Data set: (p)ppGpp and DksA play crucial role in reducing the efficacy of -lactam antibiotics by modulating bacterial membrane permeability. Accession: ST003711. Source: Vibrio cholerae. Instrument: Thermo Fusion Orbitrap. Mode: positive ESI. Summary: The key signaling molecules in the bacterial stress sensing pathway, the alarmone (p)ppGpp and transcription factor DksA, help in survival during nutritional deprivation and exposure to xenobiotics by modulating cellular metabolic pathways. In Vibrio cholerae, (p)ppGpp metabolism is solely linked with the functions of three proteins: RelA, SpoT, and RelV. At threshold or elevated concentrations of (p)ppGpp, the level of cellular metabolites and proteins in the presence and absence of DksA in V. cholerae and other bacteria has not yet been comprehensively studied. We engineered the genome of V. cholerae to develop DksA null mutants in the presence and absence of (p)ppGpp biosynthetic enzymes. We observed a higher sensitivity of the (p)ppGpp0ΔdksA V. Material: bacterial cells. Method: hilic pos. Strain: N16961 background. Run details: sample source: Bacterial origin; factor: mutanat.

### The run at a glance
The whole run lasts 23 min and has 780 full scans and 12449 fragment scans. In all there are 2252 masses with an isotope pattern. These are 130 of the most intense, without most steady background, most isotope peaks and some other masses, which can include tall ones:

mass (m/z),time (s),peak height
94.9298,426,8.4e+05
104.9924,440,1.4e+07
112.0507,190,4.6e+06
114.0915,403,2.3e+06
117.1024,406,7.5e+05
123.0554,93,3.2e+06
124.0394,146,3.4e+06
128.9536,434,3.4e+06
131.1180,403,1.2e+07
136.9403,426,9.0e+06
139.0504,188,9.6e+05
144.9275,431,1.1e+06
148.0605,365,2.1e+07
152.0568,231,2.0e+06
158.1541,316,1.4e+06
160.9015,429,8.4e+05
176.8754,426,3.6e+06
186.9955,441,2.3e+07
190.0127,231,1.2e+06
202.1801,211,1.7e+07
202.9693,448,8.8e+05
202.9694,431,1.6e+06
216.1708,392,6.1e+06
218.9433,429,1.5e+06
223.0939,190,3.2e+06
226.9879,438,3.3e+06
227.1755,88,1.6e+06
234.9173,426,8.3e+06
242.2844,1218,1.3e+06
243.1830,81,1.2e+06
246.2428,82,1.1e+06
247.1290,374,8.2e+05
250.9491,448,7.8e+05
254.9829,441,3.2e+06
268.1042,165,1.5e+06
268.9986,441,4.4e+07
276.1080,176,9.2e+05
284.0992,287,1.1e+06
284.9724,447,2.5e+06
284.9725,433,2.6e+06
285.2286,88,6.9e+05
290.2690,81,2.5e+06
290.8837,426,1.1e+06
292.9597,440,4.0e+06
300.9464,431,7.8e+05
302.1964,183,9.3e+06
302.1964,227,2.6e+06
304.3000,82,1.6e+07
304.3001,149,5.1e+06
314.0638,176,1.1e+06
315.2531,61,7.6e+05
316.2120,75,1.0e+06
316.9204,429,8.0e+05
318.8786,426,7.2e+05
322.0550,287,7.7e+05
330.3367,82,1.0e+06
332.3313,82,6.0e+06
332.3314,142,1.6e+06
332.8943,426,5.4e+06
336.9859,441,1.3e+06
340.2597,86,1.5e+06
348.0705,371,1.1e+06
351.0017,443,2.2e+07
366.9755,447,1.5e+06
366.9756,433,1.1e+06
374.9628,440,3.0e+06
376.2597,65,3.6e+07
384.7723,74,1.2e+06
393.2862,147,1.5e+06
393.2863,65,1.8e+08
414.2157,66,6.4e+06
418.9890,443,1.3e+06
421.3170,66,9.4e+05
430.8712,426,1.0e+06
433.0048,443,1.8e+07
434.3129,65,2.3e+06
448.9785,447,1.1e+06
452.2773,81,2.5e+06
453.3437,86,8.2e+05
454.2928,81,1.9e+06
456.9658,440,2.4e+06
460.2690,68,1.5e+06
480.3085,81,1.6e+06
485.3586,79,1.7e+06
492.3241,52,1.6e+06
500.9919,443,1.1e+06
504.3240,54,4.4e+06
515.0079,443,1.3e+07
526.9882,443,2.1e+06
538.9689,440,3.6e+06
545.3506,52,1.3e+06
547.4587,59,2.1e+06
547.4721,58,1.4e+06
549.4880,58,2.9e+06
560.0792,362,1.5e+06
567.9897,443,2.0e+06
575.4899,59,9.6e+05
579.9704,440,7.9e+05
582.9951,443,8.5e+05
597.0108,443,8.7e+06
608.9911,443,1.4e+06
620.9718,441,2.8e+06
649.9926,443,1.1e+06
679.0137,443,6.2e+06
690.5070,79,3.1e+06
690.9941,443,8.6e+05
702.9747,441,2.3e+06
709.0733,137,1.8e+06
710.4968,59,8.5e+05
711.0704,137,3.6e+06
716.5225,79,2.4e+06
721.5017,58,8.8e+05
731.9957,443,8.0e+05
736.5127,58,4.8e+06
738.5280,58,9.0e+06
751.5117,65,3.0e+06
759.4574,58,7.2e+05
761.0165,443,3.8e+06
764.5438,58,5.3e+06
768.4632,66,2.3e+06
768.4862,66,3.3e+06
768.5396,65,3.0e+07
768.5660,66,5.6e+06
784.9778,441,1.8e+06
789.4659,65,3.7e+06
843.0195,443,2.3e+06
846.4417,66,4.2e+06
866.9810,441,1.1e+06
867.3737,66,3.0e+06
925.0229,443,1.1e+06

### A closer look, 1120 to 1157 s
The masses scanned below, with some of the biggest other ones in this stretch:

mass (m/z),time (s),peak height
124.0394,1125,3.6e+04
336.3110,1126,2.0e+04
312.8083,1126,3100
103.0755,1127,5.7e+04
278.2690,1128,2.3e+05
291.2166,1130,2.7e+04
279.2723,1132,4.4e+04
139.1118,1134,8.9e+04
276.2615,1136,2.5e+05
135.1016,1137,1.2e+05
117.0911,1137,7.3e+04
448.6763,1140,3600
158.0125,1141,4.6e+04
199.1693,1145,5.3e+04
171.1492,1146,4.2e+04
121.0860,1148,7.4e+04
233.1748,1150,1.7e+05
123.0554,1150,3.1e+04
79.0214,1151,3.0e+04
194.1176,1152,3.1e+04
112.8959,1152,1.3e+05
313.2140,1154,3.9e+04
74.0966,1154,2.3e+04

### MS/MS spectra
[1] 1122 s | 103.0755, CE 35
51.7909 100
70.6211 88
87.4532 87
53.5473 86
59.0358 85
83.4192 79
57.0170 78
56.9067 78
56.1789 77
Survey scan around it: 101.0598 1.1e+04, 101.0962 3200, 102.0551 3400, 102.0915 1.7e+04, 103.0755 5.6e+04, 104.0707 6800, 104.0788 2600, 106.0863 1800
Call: Ion C5H11O2+, likely [M+H]+ of C5H10O2; structure open. Much of the strong signal is not assigned to this ion.

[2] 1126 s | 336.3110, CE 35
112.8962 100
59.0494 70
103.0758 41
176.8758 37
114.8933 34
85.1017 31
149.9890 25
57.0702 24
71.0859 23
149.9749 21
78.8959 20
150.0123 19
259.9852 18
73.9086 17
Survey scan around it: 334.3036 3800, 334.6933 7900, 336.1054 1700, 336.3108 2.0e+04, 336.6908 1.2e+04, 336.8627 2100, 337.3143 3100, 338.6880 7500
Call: Ion formula probably C18H42NO4+. Much of the strong signal is not assigned to this ion.

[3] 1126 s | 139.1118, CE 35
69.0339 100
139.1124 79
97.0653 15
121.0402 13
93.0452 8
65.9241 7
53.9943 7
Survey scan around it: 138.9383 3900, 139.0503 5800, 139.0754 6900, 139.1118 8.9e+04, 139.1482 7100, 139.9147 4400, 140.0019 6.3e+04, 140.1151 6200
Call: [M+H]+ of C9H14O; best candidate, uncertain: Isophorone, CC1=CC(=O)CC(C)(C)C1.
Chance of each structure for C9H14O [M+H]+: Isophorone, CC1=CC(=O)CC(C)(C)C1 52% | 3,4,5-trimethylcyclohex-2-en-1-one, CC1=CC(=O)CC(C)C1C 7% | 4-ethyl-3,4-dimethylcyclopent-2-en-1-one, CCC1(C)CC(=O)C=C1C 5% | 5-ethyl-3-methylcyclohex-2-en-1-one, CCC1CC(=O)C=C(C)C1 3% | other 33%
Peak formulas, by exact mass: m/z 69.0339 C4H5O+ | m/z 97.0653 C6H9O+ | m/z 139.1124 precursor

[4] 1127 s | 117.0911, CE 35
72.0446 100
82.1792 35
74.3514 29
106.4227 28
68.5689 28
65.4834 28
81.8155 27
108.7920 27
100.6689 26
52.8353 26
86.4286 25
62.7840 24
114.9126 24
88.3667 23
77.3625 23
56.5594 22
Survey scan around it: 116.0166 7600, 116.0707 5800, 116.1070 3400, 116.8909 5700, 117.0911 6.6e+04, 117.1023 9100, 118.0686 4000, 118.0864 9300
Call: Composition C6H13O2+; not identified further. A better scan would help confirm this. Much of the strong signal is not assigned to this ion.

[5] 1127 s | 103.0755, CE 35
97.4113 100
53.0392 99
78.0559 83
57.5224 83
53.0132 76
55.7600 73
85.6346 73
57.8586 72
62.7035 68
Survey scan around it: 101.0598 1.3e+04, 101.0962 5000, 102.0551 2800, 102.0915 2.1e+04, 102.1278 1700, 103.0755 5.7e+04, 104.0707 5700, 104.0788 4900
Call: Ion C5H11O2+, likely [M+H]+ of C5H10O2; structure open. Much of the strong signal is not assigned to this ion.

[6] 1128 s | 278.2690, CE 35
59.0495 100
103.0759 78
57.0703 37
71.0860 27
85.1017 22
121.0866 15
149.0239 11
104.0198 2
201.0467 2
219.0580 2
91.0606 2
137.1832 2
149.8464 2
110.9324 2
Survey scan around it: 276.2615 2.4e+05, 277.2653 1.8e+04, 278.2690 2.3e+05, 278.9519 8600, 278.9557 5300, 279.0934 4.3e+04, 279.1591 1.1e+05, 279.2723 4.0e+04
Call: Tentatively 1-[2-(2-methoxyethoxy)ethoxy]decane, CCCCCCCCCCOCCOCCOC or a related isomer (C15H32O3, [M+NH4]+). Likely class: Organooxygen compounds.
Peak formulas, by exact mass: m/z 57.0703 C4H9+ | m/z 59.0495 C3H7O+ | m/z 71.0860 C5H11+ | m/z 85.1017 C6H13+ | m/z 103.0759 C5H11O2+ | m/z 121.0866 C5H13O3+

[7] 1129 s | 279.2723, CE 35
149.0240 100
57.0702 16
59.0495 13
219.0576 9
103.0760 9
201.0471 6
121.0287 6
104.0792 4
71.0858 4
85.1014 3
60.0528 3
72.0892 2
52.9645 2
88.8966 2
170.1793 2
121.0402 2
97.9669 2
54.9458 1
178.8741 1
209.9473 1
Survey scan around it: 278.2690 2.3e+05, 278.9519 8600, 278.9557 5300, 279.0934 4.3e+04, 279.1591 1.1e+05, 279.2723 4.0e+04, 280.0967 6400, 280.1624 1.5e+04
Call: Composition C15H36NO3+; not identified further. What was isolated is the M+1 isotope of that ion. The spectrum may be mixed.

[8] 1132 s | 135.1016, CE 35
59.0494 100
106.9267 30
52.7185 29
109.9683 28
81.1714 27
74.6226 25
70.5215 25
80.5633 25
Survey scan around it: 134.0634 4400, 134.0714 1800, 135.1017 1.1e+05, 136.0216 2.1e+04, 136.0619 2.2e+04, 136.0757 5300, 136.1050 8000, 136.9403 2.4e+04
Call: Ion C6H15O3+, likely [M+H]+ of C6H14O3; structure open. Much of the strong signal is not assigned to this ion.

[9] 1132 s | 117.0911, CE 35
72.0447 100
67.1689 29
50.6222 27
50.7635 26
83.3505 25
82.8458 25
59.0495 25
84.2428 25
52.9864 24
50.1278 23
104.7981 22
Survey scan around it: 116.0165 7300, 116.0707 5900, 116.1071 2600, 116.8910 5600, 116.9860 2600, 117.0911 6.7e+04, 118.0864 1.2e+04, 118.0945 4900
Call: Ion C6H13O2+, likely [M+H]+ of C6H12O2; structure open. Much of the strong signal is not assigned to this ion.

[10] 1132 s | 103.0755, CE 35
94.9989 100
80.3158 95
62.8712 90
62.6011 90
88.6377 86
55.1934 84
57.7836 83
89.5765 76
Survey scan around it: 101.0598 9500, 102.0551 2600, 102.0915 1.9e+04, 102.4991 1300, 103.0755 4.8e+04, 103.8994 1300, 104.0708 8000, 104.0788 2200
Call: Composition C5H11O2+; not identified further. A better scan would help confirm this. Much of the strong signal is not assigned to this ion.

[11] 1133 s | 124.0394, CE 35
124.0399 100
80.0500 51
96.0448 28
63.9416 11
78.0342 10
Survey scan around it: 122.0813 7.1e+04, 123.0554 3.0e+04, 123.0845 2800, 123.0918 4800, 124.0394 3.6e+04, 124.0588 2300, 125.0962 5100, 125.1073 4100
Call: [M+H]+ of C6H5NO2; best candidate, uncertain: nicotinic acid, O=C(O)c1cccnc1. Likely class: Pyridines and derivatives.
Chance of each structure for C6H5NO2 [M+H]+: nicotinic acid, O=C(O)c1cccnc1 51% | Isonicotinic acid, O=C(O)c1ccncc1 18% | other 31%
Peak formulas, by exact mass: m/z 78.0342 C5H4N+ | m/z 80.0500 C5H6N+ | m/z 96.0448 C5H6NO+ | m/z 124.0399 precursor

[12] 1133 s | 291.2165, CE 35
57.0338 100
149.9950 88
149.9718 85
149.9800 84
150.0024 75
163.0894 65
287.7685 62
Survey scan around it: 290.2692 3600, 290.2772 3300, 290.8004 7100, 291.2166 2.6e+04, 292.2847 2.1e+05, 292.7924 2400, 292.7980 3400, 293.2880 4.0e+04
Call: Composition C15H31O5+; not identified further. A better scan would help confirm this. Much of the strong signal is not assigned to this ion.

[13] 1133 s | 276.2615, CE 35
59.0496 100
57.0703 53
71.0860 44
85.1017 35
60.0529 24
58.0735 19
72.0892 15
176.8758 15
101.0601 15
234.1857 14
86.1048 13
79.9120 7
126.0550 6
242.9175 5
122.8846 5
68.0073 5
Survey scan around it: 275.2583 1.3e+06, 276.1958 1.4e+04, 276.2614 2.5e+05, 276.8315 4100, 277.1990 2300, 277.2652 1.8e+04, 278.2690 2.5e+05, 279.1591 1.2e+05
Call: Ion C16H35O3+, likely [M+H]+ of C16H34O3; structure open. What was isolated is the M+1 isotope of that ion.

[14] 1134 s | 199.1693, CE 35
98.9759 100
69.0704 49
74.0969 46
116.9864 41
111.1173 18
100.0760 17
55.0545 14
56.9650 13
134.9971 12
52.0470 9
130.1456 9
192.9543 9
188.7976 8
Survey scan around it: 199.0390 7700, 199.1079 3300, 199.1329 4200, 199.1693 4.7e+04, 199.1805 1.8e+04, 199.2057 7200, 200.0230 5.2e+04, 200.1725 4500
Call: Ion formula probably C12H23O2+. Much of the strong signal is not assigned to this ion.

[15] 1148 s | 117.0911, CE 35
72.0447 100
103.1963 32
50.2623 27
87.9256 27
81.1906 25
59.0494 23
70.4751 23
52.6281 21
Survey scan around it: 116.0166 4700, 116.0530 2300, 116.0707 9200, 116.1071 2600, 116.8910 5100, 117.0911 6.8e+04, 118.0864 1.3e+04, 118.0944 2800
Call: Ion C6H13O2+, likely [M+H]+ of C6H12O2; structure open. Much of the strong signal is not assigned to this ion.

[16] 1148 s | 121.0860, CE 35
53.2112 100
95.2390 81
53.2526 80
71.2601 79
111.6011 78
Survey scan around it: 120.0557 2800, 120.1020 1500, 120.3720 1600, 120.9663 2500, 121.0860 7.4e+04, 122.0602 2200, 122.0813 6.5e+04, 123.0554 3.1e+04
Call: Ion formula probably C5H13O3+. A better scan would help confirm this. Much of the strong signal is not assigned to this ion.

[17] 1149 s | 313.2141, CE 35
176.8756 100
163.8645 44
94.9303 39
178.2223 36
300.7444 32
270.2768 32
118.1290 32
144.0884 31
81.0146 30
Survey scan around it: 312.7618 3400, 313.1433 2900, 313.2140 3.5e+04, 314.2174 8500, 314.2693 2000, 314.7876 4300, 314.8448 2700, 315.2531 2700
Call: Composition C16H34KO3+; not identified further. This ion alone may not settle the call. Much of the strong signal is not assigned to this ion.

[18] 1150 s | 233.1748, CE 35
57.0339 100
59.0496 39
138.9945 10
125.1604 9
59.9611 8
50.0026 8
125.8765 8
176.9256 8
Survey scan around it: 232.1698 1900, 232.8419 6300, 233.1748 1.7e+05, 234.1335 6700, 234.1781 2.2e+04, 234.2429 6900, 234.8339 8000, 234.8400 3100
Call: Ion formula probably C12H25O4+.
Chance of each structure: Tetrapropylene glycol, CC(O)COC(C)COC(C)COC(C)CO as [M+H-H2O]+ 4% | CC=COC(C)COCC(C)OCC(C)O as [M+H]+ (in silico) 3% | 3-[3-(3-prop-2-enoxypropoxy)propoxy]propan-1-ol, C=CCOCCCOCCCOCCCO as [M+H]+ 3% | other 90%
Peak formulas, by exact mass: m/z 57.0339 C3H5O+ | m/z 59.0496 C3H7O+

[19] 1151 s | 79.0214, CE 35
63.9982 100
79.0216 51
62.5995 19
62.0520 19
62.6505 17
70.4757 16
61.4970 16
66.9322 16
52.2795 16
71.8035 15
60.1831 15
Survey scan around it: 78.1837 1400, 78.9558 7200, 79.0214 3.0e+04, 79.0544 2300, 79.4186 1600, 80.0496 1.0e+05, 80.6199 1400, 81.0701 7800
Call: [M+H]+ of C2H6OS; best candidate, uncertain: Dimethyl sulfoxide, C[S+](C)[O-].

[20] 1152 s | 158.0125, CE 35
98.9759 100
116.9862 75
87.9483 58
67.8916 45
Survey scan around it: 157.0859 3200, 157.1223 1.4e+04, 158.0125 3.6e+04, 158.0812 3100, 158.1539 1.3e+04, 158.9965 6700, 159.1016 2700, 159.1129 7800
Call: Likely inorganic or metal-containing ion.

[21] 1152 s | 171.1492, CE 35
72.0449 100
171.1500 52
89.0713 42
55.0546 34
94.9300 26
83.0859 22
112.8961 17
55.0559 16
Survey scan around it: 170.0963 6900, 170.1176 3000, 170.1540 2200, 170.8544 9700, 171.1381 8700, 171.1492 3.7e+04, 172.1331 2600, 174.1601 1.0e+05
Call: [M+H]+ of C9H18N2O; best candidate, uncertain: 3-Cyclohexyl-1,1-dimethylurea, CN(C)C(=O)NC1CCCCC1.
Chance of each structure for C9H18N2O [M+H]+: 3-Cyclohexyl-1,1-dimethylurea, CN(C)C(=O)NC1CCCCC1 60% | N,N,4,4,6-pentamethyl-5,6-dihydro-1,3-oxazin-2-amine, CC1CC(C)(C)N=C(N(C)C)O1 5% | other 35%
Peak formulas, by exact mass: m/z 55.0546 C4H7+ | m/z 72.0449 C3H6NO+ | m/z 83.0859 C6H11+ | m/z 89.0713 C3H9N2O+ | m/z 171.1500 precursor

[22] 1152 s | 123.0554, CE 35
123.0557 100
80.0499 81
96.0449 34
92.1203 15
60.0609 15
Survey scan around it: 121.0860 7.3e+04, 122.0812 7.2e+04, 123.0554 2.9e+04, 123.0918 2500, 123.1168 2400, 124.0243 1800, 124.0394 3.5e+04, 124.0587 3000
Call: Tentatively Isonicotinamide, NC(=O)c1ccncc1 or a related isomer (C6H6N2O, [M+H]+).
Peak formulas, by exact mass: m/z 80.0499 C5H6N+ | m/z 96.0449 C5H6NO+ | m/z 123.0557 precursor

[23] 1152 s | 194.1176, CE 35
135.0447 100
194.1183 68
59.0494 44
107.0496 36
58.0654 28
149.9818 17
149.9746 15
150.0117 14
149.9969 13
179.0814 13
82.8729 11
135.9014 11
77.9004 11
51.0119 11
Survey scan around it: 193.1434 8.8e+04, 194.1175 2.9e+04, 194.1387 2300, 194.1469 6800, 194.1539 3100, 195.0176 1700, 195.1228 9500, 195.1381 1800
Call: Precursor loses C3H9N to 135.0447.

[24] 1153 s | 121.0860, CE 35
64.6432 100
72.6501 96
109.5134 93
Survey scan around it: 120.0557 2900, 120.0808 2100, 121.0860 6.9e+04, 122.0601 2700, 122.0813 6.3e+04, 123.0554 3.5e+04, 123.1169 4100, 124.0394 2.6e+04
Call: Ion formula probably C5H13O3+. A better scan would help confirm this. Much of the strong signal is not assigned to this ion.

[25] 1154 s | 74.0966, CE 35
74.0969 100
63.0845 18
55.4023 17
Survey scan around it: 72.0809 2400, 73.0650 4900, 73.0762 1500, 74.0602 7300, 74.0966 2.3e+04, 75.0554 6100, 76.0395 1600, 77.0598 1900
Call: Composition C4H12N+; not identified further. A better scan would help confirm this.

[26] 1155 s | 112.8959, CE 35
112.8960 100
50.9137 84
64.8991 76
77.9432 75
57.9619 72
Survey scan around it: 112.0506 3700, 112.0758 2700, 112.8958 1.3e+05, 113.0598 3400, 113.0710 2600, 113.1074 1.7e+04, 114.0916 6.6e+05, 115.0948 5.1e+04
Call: Likely inorganic or metal-containing ion.

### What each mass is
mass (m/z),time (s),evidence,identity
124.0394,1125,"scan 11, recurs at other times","tentatively nicotinic acid, C6H5NO2 [M+H]+ (perhaps background, or a peak's tail)"
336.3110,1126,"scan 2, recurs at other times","tentatively C18H42NO4+ (the spectrum may be mixed) (perhaps background, or a peak's tail)"
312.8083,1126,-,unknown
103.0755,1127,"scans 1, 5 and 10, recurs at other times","probably C5H10O2 [M+H]+ (the spectrum may be mixed) (perhaps background, or a peak's tail)"
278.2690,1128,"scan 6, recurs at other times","tentatively 1-[2-(2-methoxyethoxy)ethoxy]decane or an isomer, C15H32O3 [M+NH4]+, usually a lab contaminant (perhaps background, or a peak's tail)"
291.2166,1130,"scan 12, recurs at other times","probably C15H31O5+ (the spectrum may be mixed) (perhaps background, or a peak's tail)"
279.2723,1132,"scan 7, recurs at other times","perhaps an isotope peak of C15H36NO3+ (perhaps background, or a peak's tail)"
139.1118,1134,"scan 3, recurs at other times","tentatively Isophorone, C9H14O [M+H]+ (perhaps background, or a peak's tail)"
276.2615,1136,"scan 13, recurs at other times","perhaps an isotope peak of C16H35O3+ (perhaps background, or a peak's tail)"
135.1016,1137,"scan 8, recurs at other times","probably C6H14O3 [M+H]+ (the spectrum may be mixed) (perhaps background, or a peak's tail)"
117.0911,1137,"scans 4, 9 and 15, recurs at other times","probably C6H12O2 [M+H]+ (the spectrum may be mixed) (perhaps background, or a peak's tail)"
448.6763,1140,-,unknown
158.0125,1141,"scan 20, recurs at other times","probably an inorganic or metal-containing ion (perhaps background, or a peak's tail)"
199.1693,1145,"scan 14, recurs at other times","tentatively C12H23O2+ (the spectrum may be mixed) (perhaps background, or a peak's tail)"
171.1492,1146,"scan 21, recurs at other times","tentatively 3-Cyclohexyl-1,1-dimethylurea, C9H18N2O [M+H]+ (perhaps background, or a peak's tail)"
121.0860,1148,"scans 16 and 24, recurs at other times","tentatively C5H13O3+ (the spectrum may be mixed) (perhaps background, or a peak's tail)"
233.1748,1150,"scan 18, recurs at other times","tentatively C12H25O4+ (perhaps background, or a peak's tail)"
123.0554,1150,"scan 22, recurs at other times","tentatively Isonicotinamide or an isomer, C6H6N2O [M+H]+ (perhaps background, or a peak's tail)"
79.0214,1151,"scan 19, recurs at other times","tentatively Dimethyl sulfoxide, C2H6OS [M+H]+, usually a lab contaminant (perhaps background, or a peak's tail)"
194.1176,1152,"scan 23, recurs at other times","unknown (perhaps background, or a peak's tail)"
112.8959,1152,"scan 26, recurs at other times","probably an inorganic or metal-containing ion (perhaps background, or a peak's tail)"
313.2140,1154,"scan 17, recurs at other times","probably C16H34KO3+ (the spectrum may be mixed) (perhaps background, or a peak's tail)"
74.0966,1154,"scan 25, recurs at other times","probably C4H12N+ (perhaps background, or a peak's tail)"